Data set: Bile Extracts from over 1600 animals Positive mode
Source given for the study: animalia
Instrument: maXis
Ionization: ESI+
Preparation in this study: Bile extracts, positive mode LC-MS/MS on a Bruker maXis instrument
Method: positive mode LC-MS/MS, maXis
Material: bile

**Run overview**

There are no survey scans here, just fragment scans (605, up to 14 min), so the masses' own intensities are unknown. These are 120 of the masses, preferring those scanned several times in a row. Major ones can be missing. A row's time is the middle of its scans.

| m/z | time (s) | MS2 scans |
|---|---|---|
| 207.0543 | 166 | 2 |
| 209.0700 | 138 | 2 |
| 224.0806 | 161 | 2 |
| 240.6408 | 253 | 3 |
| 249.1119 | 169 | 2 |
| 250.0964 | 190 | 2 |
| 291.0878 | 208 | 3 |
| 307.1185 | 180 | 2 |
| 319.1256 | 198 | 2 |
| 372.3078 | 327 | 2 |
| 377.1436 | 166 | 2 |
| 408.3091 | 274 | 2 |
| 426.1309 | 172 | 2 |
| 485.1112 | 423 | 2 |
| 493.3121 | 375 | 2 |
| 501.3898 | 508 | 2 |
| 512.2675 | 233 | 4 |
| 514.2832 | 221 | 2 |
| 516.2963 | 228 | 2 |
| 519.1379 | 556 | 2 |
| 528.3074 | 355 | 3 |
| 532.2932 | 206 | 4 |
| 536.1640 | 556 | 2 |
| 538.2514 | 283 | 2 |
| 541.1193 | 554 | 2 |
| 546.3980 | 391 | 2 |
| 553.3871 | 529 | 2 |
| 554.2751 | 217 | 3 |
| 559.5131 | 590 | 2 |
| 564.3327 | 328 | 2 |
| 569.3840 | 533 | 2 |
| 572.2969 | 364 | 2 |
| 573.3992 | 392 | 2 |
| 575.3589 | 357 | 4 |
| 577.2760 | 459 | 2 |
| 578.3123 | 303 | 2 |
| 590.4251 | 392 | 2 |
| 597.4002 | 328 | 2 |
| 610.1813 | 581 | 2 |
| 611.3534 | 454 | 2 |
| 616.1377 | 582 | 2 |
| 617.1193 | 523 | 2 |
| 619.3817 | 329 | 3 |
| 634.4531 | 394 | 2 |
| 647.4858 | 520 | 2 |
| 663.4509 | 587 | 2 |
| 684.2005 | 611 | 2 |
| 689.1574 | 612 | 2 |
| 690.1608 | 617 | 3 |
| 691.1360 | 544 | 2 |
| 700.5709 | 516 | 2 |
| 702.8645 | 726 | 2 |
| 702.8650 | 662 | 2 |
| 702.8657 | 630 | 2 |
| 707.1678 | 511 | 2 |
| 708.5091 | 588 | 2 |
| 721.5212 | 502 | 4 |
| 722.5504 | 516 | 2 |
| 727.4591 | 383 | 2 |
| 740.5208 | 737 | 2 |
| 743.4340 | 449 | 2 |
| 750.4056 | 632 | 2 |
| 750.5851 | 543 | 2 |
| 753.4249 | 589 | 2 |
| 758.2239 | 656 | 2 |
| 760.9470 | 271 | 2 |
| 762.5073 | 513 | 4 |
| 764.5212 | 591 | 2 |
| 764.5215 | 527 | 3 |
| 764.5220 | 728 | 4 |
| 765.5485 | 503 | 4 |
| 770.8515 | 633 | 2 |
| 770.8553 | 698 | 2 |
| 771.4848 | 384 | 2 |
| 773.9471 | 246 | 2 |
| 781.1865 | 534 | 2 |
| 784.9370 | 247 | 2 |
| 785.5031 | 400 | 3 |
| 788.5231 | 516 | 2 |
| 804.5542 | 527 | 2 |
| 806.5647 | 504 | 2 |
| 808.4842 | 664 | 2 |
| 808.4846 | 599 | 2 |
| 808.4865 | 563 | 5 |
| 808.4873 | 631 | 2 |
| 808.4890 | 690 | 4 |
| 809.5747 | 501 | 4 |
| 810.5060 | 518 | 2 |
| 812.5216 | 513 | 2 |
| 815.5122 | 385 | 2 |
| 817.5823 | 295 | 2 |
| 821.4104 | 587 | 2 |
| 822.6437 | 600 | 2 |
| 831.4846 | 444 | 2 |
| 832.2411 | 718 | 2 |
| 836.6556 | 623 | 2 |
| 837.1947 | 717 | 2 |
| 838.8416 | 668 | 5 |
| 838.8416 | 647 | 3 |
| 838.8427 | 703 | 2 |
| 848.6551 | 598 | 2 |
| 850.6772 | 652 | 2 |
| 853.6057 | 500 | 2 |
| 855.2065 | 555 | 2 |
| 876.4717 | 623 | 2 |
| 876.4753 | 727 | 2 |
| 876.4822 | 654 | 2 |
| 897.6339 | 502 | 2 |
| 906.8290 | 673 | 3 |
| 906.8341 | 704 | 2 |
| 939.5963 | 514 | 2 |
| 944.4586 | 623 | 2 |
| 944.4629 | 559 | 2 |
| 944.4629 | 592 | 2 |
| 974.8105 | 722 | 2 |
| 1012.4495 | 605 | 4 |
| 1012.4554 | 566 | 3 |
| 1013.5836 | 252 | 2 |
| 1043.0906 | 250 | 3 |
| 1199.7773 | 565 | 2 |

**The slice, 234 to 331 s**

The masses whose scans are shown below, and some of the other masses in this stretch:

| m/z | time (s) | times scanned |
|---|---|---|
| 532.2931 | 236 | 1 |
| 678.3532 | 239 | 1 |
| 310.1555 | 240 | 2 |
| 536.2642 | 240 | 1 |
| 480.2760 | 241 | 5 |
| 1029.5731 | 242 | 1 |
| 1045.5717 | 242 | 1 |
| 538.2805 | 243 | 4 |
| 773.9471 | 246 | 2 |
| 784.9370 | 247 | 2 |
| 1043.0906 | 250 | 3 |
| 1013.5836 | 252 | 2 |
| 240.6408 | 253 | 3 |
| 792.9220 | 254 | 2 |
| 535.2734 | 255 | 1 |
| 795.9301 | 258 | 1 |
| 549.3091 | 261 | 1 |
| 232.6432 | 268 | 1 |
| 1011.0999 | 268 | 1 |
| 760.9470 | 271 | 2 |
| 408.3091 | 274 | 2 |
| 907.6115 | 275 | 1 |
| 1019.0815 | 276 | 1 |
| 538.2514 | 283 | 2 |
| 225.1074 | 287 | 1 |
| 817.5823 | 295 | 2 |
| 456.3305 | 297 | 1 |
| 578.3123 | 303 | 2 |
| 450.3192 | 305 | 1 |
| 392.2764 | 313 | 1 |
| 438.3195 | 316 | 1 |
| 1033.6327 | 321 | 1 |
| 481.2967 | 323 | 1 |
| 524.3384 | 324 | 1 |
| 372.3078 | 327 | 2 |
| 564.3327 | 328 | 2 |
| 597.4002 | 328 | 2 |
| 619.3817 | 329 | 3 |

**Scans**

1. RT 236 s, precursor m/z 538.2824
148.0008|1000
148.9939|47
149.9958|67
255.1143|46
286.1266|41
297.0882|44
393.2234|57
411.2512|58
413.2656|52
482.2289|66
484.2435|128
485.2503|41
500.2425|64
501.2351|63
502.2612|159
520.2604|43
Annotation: Tentative composition C26H45NNaO7S+. Class: Steroids and steroid derivatives.
Assigned peaks: 485.2503 C23H42NaO7S+ | 148.0008 C5H3NNaO3+

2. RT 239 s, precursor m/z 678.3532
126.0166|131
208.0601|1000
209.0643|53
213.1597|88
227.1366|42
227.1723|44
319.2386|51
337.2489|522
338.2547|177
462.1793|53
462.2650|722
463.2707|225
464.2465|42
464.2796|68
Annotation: Tentatively CC(CCC(=O)NCCS(=O)(=O)O)C1CCC2C3C(O)CC4CC(OC5OC(CO)C(O)C(O)C5O)CCC4(C)C3CC(O)C12C or a related isomer (C32H55NO12S, [M+H]+).
Candidates for C32H55NO12S [M+H]+, with the chance of each: CC(CCC(=O)NCCS(=O)(=O)O)C1CCC2C3C(O)CC4CC(OC5OC(CO)C(O)C(O)C5O)CCC4(C)C3CC(O)C12C, p=43% | none of these, p=57%
Assigned peaks: 464.2465 C21H38NO10+ | 462.1793 C20H32NO9S+ | 337.2489 C24H33O+ | 319.2386 C24H31+ | 208.0601 C10H10NO4+

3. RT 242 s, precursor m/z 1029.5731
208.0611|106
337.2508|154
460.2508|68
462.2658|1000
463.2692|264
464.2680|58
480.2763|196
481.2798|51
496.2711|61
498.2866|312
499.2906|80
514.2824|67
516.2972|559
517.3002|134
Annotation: Tentative composition C52H87N2O14S2+. The selected precursor is its M+2 isotope peak.

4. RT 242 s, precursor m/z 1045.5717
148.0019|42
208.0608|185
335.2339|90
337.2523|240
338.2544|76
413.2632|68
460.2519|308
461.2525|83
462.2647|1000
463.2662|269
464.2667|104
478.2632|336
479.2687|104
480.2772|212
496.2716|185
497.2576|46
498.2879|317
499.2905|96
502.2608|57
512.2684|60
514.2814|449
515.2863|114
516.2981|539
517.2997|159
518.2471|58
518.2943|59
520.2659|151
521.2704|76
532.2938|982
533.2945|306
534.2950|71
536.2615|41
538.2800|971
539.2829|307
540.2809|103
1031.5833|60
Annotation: Tentative composition C52H89N2O15S2+. Another ion of the same compound would help confirm this.
Assigned peaks: 208.0608 C10H10NO4+

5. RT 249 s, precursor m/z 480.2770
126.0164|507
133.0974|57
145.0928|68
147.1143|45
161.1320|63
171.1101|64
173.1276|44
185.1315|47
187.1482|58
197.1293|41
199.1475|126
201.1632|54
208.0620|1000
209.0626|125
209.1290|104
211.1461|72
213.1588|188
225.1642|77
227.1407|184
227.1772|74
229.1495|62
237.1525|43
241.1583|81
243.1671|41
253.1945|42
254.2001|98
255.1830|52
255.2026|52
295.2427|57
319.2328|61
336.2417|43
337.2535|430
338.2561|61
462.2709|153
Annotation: Tentatively CC(CCC(=O)NCCS(=O)(=O)O)C1C(O)CC2C3C(O)CC4CC(O)CCC4(C)C3CCC21C or a related isomer (C26H45NO7S, [M+H-2H2O]+).
Assigned peaks: 462.2709 C26H40NO4S+ | 253.1945 C19H25+ | 241.1583 C17H21O+ | 237.1525 C11H25O3S+ | 227.1772 C17H23+ | 227.1407 C16H19O+ | 225.1642 C17H21+ | 211.1461 C16H19+ | 201.1632 C15H21+ | 199.1475 C15H19+ | 187.1482 C14H19+ | 185.1315 C14H17+ | 161.1320 C12H17+

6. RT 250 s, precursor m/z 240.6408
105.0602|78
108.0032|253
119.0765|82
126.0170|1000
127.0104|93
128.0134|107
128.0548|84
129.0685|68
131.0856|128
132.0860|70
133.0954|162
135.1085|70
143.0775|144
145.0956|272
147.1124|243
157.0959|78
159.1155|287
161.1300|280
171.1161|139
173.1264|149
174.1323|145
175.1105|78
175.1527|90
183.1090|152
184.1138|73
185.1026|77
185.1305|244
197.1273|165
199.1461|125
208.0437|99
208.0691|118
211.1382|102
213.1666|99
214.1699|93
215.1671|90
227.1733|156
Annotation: No annotation.

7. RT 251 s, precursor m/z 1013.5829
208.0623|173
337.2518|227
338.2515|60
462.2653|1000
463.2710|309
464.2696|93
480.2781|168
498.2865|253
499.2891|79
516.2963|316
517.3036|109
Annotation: Tentative composition C52H89N2O13S2+. Another ion of the same compound would help confirm this.
Assigned peaks: 208.0623 C7H14NO4S+

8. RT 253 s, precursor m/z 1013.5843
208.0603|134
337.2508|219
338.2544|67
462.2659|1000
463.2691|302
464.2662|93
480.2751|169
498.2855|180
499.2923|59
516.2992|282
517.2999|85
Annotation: Tentative composition C52H89N2O13S2+. Another ion of the same compound would help confirm this.
Assigned peaks: 208.0603 C10H10NO4+

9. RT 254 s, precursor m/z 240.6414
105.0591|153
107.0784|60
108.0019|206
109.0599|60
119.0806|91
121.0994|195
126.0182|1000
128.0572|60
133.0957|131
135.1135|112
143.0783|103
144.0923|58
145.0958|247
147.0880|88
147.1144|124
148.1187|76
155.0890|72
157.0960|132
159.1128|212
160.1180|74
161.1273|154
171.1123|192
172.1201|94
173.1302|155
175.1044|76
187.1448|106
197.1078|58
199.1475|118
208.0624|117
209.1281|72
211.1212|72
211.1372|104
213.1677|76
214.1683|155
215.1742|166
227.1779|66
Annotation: Unknown.

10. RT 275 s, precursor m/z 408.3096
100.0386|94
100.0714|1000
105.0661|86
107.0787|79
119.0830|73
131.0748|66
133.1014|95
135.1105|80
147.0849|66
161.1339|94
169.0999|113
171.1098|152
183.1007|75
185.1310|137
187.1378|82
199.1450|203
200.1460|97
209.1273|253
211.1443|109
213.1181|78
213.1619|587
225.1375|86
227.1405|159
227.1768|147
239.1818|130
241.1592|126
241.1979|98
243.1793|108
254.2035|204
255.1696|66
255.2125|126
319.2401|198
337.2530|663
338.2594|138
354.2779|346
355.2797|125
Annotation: Ion formula C24H42NO4+; adduct and structure open. Some main peaks are unassigned, so the spectrum may be mixed.

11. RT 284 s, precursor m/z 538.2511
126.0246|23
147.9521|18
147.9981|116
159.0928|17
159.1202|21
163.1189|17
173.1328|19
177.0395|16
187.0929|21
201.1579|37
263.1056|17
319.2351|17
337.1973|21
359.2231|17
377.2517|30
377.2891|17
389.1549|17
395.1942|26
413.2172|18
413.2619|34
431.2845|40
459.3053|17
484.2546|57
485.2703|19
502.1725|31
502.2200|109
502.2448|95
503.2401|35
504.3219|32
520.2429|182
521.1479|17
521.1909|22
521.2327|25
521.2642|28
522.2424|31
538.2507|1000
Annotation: Losses from the precursor: H2O to 520.2429. By mass alone: 173.1328 C13H17+.

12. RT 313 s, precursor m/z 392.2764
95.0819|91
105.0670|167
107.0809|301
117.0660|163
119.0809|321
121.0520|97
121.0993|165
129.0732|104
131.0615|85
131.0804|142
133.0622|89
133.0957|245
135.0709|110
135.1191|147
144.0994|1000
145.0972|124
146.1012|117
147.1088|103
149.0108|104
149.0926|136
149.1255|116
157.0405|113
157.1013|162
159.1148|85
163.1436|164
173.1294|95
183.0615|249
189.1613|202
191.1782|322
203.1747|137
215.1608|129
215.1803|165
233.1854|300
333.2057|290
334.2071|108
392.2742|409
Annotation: Ion formula C21H39NNaO4+; adduct and structure open. Another ion of the same compound would help confirm this. Some main peaks are unassigned, so the spectrum may be mixed.

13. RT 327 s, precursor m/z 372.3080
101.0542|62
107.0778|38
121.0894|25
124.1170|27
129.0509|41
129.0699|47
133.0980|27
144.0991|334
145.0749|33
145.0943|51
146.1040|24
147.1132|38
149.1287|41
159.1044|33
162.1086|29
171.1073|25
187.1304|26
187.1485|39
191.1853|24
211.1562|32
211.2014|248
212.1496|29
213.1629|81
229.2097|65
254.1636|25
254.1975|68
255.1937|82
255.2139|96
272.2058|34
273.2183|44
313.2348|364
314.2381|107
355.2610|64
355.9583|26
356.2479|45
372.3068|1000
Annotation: Tentative composition C21H42NO4+.

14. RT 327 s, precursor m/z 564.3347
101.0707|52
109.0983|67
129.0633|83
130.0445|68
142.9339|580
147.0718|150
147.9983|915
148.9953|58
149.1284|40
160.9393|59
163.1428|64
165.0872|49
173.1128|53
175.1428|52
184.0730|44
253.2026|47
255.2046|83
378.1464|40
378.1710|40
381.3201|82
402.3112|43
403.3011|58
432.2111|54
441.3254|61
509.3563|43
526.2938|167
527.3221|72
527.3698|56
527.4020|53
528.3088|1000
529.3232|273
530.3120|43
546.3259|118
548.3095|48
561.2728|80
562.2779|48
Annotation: Tentative composition C29H51NNaO6S+.
Candidates for C29H51NO6S [M+Na]+, with the chance of each: CC(CCCCCC(=O)NCCS(=O)(=O)O)C1CCC2C3CCC4CC(O)CCC4(C)C3CC(O)C12C (in silico), p=12% | 3alpha,7alpha-dihydroxy-5beta-cholestan-26-oyl taurine, CC(CCCC(C)C1CCC2C3C(O)CC4CC(O)CCC4(C)C3CCC12C)C(=O)NCCS(=O)(=O)O, p=7% | none of these, p=81%
Assigned peaks: 546.3259 C29H49NNaO5S+ | 381.3201 C24H45OS+ | 378.1710 C18H29NNaO4S+ | 165.0872 C8H14NaO2+

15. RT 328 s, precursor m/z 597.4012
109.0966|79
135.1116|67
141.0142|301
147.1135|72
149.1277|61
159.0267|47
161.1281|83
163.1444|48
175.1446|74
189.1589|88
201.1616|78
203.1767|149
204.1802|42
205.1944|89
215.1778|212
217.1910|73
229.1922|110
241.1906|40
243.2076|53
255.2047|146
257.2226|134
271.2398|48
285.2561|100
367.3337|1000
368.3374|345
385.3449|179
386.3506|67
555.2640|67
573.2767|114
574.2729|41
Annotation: Tentative composition C33H57O9+. This scan alone may not settle the call.
Assigned peaks: 385.3449 C27H45O+ | 367.3337 C27H43+ | 285.2561 C21H33+ | 271.2398 C20H31+ | 215.1778 C16H23+ | 205.1944 C15H25+ | 201.1616 C15H21+

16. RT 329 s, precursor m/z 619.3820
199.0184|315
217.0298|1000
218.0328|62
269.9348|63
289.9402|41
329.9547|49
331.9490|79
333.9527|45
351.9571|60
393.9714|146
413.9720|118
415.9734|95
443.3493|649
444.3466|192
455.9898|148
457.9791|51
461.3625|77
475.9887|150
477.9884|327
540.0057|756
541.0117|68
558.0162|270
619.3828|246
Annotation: Tentative composition C33H56NaO9+.
Assigned peaks: 619.3828 precursor | 443.3493 C27H48NaO3+

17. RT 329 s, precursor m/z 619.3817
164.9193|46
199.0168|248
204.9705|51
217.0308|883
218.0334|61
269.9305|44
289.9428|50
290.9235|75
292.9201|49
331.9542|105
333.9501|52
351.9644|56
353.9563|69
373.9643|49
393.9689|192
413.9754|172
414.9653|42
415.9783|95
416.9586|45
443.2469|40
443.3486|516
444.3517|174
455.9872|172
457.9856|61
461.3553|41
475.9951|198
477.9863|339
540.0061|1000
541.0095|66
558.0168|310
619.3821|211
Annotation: Tentative composition C33H56NaO9+. Some main peaks are unassigned, so the spectrum may be mixed.

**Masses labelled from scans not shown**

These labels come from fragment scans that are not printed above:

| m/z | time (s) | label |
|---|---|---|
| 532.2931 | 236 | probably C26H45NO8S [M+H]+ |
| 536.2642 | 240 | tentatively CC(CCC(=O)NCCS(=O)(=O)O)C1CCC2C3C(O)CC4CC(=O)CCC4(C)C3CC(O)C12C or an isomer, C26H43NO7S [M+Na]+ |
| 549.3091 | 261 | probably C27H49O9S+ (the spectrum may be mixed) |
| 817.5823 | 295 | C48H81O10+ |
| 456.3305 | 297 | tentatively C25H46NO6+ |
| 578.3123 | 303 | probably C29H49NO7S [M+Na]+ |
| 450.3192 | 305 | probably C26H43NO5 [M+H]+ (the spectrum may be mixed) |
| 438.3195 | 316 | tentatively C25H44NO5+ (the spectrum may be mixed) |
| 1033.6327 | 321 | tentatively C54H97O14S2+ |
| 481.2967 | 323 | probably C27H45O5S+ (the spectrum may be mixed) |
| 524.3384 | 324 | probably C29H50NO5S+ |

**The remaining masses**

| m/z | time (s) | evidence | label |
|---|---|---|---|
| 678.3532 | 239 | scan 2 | tentatively CC(CCC(=O)NCCS(=O)(=O)O)C1CCC2C3C(O)CC4CC(OC5OC(CO)C(O)C(O)C5O)CCC4(C)C3CC(O)C12C or an isomer, C32H55NO12S [M+H]+ |
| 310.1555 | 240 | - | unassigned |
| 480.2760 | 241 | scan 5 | tentatively CC(CCC(=O)NCCS(=O)(=O)O)C1C(O)CC2C3C(O)CC4CC(O)CCC4(C)C3CCC21C or an isomer, C26H45NO7S [M+H-2H2O]+ |
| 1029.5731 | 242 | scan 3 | perhaps an isotope peak of C52H87N2O14S2+ |
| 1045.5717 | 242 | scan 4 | tentatively C52H89N2O15S2+ |
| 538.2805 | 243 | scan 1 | tentatively C26H45NNaO7S+ |
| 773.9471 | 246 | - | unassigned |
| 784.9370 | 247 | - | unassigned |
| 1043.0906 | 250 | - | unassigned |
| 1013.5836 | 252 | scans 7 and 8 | tentatively C52H89N2O13S2+ |
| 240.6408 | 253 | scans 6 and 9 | unassigned |
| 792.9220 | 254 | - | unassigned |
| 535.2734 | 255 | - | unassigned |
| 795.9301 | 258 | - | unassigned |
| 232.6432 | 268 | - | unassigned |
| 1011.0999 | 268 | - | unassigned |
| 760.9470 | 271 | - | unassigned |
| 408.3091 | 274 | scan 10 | probably C24H42NO4+ (the spectrum may be mixed) |
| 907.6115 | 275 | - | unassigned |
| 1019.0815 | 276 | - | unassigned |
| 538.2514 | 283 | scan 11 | unassigned |
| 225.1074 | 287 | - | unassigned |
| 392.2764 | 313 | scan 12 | probably C21H39NNaO4+ (the spectrum may be mixed) |
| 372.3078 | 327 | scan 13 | tentatively C21H42NO4+ |
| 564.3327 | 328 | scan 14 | tentatively C29H51NNaO6S+ |
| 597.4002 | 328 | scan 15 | tentatively C33H57O9+ |
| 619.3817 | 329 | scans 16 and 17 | tentatively C33H56NaO9+ |